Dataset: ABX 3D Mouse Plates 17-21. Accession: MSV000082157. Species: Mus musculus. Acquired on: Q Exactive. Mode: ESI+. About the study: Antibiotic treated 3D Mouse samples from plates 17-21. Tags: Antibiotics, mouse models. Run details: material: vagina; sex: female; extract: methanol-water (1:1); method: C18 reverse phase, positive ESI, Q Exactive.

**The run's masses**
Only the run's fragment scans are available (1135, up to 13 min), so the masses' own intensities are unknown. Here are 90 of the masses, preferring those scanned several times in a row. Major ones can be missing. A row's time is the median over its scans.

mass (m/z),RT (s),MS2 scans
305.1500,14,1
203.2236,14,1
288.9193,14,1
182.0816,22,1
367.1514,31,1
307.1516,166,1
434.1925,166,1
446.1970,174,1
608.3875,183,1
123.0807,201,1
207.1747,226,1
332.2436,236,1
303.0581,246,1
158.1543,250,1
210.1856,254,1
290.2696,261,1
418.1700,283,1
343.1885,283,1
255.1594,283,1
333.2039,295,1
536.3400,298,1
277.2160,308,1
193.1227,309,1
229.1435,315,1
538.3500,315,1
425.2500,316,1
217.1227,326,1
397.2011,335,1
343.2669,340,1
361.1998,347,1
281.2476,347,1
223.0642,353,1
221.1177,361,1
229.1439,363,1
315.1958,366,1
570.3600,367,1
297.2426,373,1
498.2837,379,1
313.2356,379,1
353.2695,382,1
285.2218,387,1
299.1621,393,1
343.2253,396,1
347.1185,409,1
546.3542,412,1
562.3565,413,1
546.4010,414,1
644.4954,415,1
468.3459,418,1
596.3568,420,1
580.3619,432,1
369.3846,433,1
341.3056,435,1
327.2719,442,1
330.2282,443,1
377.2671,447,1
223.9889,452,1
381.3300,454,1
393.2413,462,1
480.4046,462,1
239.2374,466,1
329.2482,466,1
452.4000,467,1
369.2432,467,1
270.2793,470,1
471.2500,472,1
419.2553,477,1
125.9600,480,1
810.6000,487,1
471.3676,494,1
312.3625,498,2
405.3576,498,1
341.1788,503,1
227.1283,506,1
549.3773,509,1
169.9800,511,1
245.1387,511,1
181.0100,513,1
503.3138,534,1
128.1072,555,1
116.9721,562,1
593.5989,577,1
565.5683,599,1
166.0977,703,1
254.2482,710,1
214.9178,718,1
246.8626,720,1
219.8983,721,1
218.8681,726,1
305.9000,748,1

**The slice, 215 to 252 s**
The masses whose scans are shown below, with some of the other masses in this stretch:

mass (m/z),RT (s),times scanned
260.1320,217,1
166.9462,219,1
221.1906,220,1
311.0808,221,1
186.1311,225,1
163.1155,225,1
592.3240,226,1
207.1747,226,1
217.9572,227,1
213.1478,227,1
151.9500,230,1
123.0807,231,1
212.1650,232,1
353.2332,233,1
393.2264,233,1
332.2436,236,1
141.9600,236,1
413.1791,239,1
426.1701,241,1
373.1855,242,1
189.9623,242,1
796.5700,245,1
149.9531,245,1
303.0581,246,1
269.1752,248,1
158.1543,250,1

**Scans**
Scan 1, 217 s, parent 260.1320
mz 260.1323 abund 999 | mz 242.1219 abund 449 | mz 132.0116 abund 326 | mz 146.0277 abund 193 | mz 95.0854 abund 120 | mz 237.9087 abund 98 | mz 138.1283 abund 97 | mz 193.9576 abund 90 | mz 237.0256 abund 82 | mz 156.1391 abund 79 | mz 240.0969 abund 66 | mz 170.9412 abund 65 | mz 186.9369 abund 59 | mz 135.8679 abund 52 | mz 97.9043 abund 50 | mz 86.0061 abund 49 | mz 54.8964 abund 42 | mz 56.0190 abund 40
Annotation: Tentative composition C12H22NO3S+. Estimated probability 0.76.
Peak formulas, by exact mass: 86.0061: C3H4NS+; 95.0854: C7H11+; 132.0116: C4H6NO2S+; 138.1283: C9H16N+; 146.0277: C5H8NO2S+; 156.1391: C9H18NO+; 242.1219: C12H20NO2S+ (H2O lost); 260.1323: C12H22NO3S+ precursor

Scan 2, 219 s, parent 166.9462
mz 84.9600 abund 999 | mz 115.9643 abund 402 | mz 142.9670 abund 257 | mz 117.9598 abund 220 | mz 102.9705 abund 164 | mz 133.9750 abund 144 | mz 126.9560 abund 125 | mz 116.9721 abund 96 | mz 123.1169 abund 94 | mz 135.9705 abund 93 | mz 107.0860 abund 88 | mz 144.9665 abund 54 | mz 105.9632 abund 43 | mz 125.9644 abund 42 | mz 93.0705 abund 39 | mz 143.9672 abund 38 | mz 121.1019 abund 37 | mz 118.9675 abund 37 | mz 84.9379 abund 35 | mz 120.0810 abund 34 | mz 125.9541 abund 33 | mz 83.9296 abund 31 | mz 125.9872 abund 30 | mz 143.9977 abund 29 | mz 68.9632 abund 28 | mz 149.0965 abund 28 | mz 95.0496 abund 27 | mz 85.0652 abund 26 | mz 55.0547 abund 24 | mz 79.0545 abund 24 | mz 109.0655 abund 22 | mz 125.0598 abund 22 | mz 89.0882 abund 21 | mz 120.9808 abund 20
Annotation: Likely inorganic or metal-containing ion. Estimated probability 0.65.

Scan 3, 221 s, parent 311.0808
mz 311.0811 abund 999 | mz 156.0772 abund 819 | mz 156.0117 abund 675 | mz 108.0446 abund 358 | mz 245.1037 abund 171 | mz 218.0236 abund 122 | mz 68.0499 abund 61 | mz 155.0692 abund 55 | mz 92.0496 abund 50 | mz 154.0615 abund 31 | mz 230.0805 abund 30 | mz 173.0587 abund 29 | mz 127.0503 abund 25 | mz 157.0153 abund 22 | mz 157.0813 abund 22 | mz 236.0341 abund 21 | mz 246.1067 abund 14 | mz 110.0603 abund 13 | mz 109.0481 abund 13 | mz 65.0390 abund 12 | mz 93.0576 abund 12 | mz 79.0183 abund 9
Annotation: Putatively Sulfadimethoxine (C12H14N4O4S, [M+H]+): COc1cc(NS(=O)(=O)c2ccc(N)cc2)nc(OC)n1 The spectrum does not separate it from Sulfadoxine (COc1ncnc(NS(=O)(=O)c2ccc(N)cc2)c1OC).
Peak formulas, by exact mass: 65.0390: C5H5+; 92.0496: C6H6N+; 108.0446: C6H6NO+; 110.0603: C6H8NO+; 127.0503: C5H7N2O2+; 154.0615: C6H8N3O2+; 156.0117: C6H6NO2S+; 156.0772: C6H10N3O2+; 218.0236: C6H8N3O4S+ (C6H7N lost); 245.1037: C12H13N4O2+ (H2O2S lost); 311.0811: C12H15N4O4S+ precursor

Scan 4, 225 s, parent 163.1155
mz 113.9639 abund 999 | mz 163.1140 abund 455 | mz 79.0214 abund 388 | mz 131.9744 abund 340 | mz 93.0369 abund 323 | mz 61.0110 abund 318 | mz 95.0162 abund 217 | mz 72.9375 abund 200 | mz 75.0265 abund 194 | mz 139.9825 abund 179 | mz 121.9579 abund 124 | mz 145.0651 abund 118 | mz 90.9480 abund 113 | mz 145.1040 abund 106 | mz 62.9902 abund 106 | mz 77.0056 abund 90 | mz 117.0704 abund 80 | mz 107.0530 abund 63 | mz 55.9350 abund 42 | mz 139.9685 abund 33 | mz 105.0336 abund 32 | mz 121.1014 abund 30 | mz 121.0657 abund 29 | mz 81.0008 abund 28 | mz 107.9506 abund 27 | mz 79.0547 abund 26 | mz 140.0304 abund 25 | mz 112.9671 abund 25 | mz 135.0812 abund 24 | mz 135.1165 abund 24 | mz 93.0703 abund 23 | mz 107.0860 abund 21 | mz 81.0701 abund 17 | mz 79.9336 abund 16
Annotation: Tentative composition C8H19OS+. Much of the strong signal is not assigned to this ion.

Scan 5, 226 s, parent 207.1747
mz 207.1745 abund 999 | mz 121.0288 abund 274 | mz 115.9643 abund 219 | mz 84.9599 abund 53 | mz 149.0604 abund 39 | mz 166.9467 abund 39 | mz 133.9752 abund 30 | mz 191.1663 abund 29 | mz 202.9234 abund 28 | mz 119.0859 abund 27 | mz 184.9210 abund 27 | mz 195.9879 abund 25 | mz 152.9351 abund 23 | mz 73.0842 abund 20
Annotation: Tentative composition C14H23O+. This ion alone may not settle the call.

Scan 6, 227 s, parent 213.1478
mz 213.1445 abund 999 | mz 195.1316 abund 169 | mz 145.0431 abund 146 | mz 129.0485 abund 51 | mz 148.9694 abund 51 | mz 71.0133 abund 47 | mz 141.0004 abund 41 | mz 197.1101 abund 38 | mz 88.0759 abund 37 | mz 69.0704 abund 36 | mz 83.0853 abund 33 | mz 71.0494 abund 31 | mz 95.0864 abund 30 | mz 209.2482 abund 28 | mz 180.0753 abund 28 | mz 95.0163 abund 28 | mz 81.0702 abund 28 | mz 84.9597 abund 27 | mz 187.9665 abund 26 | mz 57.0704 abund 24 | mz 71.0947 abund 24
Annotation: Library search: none. No confident formula. Small ions: 95.0864 C7H11+, 83.0853 C6H11+, 81.0702 C6H9+, 71.0494 C4H7O+, 71.0133 C3H3O2+, 69.0704 C5H9+, 57.0704 C4H9+.

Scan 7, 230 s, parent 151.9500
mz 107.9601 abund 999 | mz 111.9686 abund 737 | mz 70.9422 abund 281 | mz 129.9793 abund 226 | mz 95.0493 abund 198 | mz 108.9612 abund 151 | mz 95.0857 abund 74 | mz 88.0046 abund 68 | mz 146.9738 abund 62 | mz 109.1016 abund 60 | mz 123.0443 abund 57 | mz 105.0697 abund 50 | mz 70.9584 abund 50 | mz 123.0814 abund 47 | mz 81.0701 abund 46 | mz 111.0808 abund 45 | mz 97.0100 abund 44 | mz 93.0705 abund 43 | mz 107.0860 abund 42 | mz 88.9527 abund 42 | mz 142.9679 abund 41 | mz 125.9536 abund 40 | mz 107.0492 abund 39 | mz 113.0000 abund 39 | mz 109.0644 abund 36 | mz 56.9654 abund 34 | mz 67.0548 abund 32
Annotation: Likely inorganic or metal-containing ion. Estimated probability 0.80.

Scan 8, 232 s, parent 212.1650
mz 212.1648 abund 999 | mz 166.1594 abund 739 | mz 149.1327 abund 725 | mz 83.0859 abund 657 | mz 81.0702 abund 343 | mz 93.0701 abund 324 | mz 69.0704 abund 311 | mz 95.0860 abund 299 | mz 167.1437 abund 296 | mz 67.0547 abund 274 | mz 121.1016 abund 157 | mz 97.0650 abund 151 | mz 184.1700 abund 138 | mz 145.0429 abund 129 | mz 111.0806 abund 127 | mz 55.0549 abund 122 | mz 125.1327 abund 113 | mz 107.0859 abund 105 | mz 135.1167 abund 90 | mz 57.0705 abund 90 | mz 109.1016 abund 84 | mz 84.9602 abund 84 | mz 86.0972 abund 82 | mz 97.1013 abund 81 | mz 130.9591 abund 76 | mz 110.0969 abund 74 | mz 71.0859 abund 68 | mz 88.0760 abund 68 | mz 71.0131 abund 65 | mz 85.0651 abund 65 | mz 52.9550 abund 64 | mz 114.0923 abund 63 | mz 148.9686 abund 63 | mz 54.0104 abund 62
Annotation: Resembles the [M+H-H2O]+ spectrum of Dodecanedioic acid (O=C(O)CCCCCCCCCCC(=O)O, m/z 213.1485); the precursor differs by +HN -O. 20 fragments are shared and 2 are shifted. That gives C12H22NO2+. The link is tentative.
Peak formulas, by exact mass: 55.0549: C4H7+; 57.0705: C4H9+; 67.0547: C5H7+; 69.0704: C5H9+; 71.0859: C5H11+; 81.0702: C6H9+; 83.0859: C6H11+; 85.0651: C5H9O+; 88.0760: C4H10NO+; 93.0701: C7H9+; 95.0860: C7H11+; 97.0650: C6H9O+; 97.1013: C7H13+; 107.0859: C8H11+; 109.1016: C8H13+; 110.0969: C7H12N+; 111.0806: C7H11O+; 114.0923: C6H12NO+ (C6H10O lost); 121.1016: C9H13+ (C3H9NO2 lost); 125.1327: C9H17+ (C3H5NO2 lost); 135.1167: C10H15+ (C2H7NO2 lost); 149.1327: C11H17+ (CH5NO2 lost); 166.1594: C11H20N+ (CH2O2 lost); 167.1437: C11H19O+ (CH3NO lost); 212.1648: C12H22NO2+ precursor

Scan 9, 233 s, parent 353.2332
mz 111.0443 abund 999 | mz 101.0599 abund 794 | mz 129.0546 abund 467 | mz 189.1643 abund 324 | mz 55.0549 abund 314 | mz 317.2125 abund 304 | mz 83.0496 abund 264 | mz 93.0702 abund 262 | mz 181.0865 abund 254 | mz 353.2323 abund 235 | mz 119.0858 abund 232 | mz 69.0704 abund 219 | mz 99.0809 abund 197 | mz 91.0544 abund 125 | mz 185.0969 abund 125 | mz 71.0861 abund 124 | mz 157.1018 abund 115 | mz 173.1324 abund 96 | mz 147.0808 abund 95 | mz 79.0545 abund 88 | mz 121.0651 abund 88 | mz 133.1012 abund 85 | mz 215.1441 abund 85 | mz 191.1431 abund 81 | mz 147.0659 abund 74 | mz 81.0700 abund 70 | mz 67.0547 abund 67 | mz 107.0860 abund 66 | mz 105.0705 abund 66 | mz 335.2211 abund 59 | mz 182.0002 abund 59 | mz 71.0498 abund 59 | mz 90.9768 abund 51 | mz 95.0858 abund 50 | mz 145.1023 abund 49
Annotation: The ion is C20H33O5+. Estimated probability 1.00.
Peak formulas, by exact mass: 55.0549: C4H7+; 67.0547: C5H7+; 69.0704: C5H9+; 71.0498: C4H7O+; 71.0861: C5H11+; 79.0545: C6H7+; 81.0700: C6H9+; 83.0496: C5H7O+; 91.0544: C7H7+; 93.0702: C7H9+; 95.0858: C7H11+; 99.0809: C6H11O+; 101.0599: C5H9O2+; 105.0705: C8H9+; 107.0860: C8H11+; 111.0443: C6H7O2+; 119.0858: C9H11+; 121.0651: C8H9O+; 129.0546: C6H9O3+; 133.1012: C10H13+; 145.1023: C11H13+; 147.0659: C6H11O4+; 147.0808: C10H11O+; 157.1018: C12H13+; 173.1324: C13H17+; 181.0865: C10H13O3+; 185.0969: C13H13O+; 189.1643: C14H21+; 191.1431: C13H19O+; 317.2125: C20H29O3+ (2 H2O lost); 335.2211: C20H31O4+ (H2O lost); 353.2323: C20H33O5+ precursor

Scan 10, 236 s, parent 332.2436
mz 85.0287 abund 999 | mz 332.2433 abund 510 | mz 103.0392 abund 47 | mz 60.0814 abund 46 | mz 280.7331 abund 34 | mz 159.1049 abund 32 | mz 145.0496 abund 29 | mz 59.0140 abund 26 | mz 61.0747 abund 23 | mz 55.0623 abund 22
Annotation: [M+H]+ of CAR 10:0;O, C17H33NO5 (rule-based lipid annotation).
Peak formulas, by exact mass: 60.0814: C3H10N+; 85.0287: C4H5O2+; 103.0392: C4H7O3+; 332.2433: C17H34NO5+ precursor

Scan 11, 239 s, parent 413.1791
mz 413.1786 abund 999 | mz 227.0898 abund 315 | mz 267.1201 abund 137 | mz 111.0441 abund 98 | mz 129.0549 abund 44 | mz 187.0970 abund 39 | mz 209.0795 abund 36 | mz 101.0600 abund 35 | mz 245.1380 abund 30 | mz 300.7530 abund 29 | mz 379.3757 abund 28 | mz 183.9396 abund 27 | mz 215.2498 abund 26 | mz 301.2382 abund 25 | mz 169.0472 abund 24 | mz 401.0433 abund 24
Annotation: Ion C18H30NaO9+, likely [M+Na]+ of C18H30O9; structure open. Estimated probability 0.96.
Peak formulas, by exact mass: 101.0600: C5H9O2+; 111.0441: C6H7O2+; 129.0549: C6H9O3+; 169.0472: C6H10NaO4+; 187.0970: C9H15O4+; 209.0795: C9H14NaO4+; 227.0898: C9H16NaO5+; 245.1380: C12H21O5+; 267.1201: C12H20NaO5+; 413.1786: C18H30NaO9+ precursor

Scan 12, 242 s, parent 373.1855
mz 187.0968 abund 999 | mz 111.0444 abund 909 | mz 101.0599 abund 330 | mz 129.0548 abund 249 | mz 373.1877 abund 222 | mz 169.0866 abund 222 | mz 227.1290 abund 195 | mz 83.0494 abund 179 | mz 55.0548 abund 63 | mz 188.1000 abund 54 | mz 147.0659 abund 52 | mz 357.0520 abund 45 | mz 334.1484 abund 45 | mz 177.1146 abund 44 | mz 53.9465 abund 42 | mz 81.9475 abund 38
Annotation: The ion is C18H29O8+. Estimated probability 0.96.
Peak formulas, by exact mass: 55.0548: C4H7+; 83.0494: C5H7O+; 101.0599: C5H9O2+; 111.0444: C6H7O2+; 129.0548: C6H9O3+; 147.0659: C6H11O4+; 169.0866: C9H13O3+; 187.0968: C9H15O4+; 227.1290: C12H19O4+; 373.1877: C18H29O8+ precursor

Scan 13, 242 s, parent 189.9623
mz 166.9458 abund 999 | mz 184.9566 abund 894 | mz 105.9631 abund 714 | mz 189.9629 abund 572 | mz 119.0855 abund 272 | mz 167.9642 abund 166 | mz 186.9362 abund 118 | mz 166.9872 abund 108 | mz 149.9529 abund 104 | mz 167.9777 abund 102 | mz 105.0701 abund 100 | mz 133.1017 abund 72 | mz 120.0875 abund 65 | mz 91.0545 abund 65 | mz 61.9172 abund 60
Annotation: Likely inorganic or metal-containing ion. Estimated probability 0.80.

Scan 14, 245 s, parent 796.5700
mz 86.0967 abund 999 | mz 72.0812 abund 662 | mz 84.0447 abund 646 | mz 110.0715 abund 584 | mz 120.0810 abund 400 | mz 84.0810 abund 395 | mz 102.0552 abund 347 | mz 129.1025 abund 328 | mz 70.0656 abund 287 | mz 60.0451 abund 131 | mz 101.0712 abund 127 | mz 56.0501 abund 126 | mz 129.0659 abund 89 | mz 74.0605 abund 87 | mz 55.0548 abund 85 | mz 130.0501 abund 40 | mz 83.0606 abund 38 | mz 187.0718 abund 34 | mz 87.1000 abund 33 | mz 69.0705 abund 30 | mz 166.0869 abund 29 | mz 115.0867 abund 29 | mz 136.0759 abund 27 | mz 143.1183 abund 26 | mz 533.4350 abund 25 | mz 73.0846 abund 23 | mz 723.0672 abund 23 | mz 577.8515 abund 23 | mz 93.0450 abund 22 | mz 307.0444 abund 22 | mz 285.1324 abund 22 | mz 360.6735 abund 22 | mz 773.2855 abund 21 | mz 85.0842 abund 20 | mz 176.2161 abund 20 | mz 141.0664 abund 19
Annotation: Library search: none. No confident formula. Small ions: 129.1025 C6H13N2O+, 129.0659 C5H9N2O2+, 120.0810 C8H10N+, 110.0715 C5H8N3+, 102.0552 C4H8NO2+, 101.0712 C4H9N2O+, 86.0967 C5H12N+, 84.0810 C5H10N+, 84.0447 C4H6NO+, 74.0605 C3H8NO+, 72.0812 C4H10N+, 70.0656 C4H8N+, 60.0451 C2H6NO+, 56.0501 C3H6N+, 55.0548 C4H7+.

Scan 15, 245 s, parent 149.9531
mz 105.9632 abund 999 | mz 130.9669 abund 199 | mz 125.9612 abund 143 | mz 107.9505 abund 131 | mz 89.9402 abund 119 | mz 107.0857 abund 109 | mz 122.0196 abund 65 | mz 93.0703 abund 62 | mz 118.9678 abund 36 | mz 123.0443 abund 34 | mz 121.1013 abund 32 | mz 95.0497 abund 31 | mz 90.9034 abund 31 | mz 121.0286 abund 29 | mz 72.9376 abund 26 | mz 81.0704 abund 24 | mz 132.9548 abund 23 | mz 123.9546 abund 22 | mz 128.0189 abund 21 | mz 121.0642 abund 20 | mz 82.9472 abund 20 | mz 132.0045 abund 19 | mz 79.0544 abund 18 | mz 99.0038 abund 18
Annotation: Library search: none. No confident formula. Mass differences fit CO2 to 105.9632.

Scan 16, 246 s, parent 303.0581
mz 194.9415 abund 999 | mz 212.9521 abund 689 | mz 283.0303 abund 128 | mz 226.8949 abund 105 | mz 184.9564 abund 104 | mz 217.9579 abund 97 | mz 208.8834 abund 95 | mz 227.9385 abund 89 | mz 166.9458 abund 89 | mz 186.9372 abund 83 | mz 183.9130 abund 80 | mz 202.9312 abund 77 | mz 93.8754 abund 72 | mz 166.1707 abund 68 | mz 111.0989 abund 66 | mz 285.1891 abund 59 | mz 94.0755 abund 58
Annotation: Likely inorganic or metal-containing ion. Estimated probability 0.80.

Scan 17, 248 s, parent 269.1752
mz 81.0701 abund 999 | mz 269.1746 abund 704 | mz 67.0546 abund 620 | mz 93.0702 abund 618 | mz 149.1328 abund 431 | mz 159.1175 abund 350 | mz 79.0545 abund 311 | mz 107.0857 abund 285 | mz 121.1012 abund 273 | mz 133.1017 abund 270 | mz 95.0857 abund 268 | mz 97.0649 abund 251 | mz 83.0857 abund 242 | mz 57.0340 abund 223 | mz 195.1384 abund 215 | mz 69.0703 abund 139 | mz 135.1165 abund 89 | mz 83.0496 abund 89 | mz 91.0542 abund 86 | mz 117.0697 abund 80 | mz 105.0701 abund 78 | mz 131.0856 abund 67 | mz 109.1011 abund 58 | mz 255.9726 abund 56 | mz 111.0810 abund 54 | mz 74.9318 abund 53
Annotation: The ion is C15H25O4+. Estimated probability 1.00.
Peak formulas, by exact mass: 57.0340: C3H5O+; 67.0546: C5H7+; 69.0703: C5H9+; 79.0545: C6H7+; 81.0701: C6H9+; 83.0496: C5H7O+; 83.0857: C6H11+; 91.0542: C7H7+; 93.0702: C7H9+; 95.0857: C7H11+; 97.0649: C6H9O+; 105.0701: C8H9+; 107.0857: C8H11+; 109.1011: C8H13+; 111.0810: C7H11O+; 117.0697: C9H9+; 121.1012: C9H13+; 131.0856: C10H11+; 133.1017: C10H13+; 135.1165: C10H15+; 149.1328: C11H17+; 159.1175: C12H15+; 195.1384: C12H19O2+ (C3H6O2 lost); 269.1746: C15H25O4+ precursor

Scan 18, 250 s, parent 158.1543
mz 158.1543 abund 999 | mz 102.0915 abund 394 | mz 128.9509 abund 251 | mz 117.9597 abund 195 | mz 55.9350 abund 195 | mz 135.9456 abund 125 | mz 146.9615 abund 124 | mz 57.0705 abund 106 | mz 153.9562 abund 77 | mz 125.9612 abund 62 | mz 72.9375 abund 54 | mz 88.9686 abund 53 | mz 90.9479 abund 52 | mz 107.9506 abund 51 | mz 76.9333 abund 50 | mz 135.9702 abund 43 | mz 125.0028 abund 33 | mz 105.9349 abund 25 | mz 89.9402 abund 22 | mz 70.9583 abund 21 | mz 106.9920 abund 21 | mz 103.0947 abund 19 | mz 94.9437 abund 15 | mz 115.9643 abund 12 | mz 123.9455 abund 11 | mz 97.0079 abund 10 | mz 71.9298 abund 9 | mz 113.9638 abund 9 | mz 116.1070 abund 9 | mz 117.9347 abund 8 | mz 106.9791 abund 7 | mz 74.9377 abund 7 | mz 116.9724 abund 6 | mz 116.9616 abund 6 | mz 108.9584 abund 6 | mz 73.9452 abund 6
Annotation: Ion C9H20NO+, likely [M+H]+ of C9H19NO; structure open.

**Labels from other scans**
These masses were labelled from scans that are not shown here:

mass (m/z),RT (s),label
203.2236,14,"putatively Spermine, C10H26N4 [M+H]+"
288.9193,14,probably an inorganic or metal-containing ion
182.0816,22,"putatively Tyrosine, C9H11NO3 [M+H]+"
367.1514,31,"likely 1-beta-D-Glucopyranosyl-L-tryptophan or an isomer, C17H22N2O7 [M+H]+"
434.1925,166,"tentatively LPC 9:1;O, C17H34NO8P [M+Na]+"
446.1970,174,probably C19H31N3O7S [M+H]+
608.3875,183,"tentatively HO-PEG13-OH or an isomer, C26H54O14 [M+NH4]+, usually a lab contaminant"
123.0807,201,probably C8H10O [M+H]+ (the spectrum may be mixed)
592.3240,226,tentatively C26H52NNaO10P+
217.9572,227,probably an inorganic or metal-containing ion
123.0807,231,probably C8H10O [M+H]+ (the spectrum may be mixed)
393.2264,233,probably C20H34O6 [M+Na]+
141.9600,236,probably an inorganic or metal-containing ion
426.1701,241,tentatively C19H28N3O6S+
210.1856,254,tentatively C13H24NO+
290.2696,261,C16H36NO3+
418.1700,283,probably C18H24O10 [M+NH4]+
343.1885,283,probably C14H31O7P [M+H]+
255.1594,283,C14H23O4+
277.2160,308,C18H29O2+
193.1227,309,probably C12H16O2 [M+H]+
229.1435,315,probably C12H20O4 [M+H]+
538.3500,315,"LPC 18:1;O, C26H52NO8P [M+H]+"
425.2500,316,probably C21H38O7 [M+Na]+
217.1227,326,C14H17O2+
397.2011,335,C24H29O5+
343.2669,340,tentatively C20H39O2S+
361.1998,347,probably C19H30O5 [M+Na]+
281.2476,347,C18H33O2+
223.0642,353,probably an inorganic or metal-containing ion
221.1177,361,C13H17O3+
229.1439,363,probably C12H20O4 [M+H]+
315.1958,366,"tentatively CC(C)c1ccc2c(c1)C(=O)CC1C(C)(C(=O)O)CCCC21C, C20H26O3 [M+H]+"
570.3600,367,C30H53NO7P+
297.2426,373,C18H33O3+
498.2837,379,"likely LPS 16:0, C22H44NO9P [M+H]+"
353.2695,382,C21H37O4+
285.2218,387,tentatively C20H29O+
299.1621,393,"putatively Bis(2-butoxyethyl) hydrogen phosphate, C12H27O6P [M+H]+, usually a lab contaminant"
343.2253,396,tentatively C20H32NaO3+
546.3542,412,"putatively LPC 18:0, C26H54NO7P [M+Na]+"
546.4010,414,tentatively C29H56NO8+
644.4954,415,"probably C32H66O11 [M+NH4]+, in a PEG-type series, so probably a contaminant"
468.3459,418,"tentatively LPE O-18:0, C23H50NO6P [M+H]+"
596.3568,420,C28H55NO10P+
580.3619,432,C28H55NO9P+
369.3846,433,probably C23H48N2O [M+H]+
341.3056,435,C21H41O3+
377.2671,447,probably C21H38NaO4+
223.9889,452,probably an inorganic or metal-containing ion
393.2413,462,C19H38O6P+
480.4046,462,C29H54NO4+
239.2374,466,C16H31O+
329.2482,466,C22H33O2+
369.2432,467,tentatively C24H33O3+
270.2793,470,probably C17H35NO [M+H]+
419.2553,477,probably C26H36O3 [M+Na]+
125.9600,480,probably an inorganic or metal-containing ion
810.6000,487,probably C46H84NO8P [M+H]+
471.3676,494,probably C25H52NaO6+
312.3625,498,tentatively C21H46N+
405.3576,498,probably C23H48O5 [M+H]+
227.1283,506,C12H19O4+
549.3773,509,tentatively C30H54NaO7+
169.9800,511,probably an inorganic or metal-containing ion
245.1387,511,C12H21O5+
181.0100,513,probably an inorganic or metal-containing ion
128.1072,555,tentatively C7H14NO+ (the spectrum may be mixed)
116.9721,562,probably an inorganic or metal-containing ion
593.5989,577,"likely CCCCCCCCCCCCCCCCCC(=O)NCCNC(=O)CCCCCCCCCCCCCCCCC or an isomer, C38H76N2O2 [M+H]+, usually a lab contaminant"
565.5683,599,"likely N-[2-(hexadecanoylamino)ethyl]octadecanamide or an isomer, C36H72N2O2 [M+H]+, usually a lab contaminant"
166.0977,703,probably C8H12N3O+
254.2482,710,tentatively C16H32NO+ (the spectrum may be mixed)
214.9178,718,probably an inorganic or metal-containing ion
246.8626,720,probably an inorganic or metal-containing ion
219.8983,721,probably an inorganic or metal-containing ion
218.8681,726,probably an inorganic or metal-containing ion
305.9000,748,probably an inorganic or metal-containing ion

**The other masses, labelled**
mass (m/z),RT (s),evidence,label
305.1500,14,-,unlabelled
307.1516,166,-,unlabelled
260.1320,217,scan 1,tentatively C12H22NO3S+
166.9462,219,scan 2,probably an inorganic or metal-containing ion
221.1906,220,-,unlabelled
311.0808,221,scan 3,"putatively Sulfadimethoxine or an isomer, C12H14N4O4S [M+H]+, often an added standard"
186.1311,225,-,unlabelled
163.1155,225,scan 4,tentatively C8H19OS+ (the spectrum may be mixed)
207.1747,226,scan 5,tentatively C14H23O+
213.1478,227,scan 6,unlabelled
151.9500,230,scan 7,probably an inorganic or metal-containing ion
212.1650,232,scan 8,C12H22NO2+
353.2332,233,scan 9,C20H33O5+
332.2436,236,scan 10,"CAR 10:0;O, C17H33NO5 [M+H]+"
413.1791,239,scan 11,probably C18H30O9 [M+Na]+
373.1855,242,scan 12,C18H29O8+
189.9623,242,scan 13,probably an inorganic or metal-containing ion
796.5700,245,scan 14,unlabelled
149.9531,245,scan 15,unlabelled
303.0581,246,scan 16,probably an inorganic or metal-containing ion
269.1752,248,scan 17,C15H25O4+
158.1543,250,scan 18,probably C9H19NO [M+H]+
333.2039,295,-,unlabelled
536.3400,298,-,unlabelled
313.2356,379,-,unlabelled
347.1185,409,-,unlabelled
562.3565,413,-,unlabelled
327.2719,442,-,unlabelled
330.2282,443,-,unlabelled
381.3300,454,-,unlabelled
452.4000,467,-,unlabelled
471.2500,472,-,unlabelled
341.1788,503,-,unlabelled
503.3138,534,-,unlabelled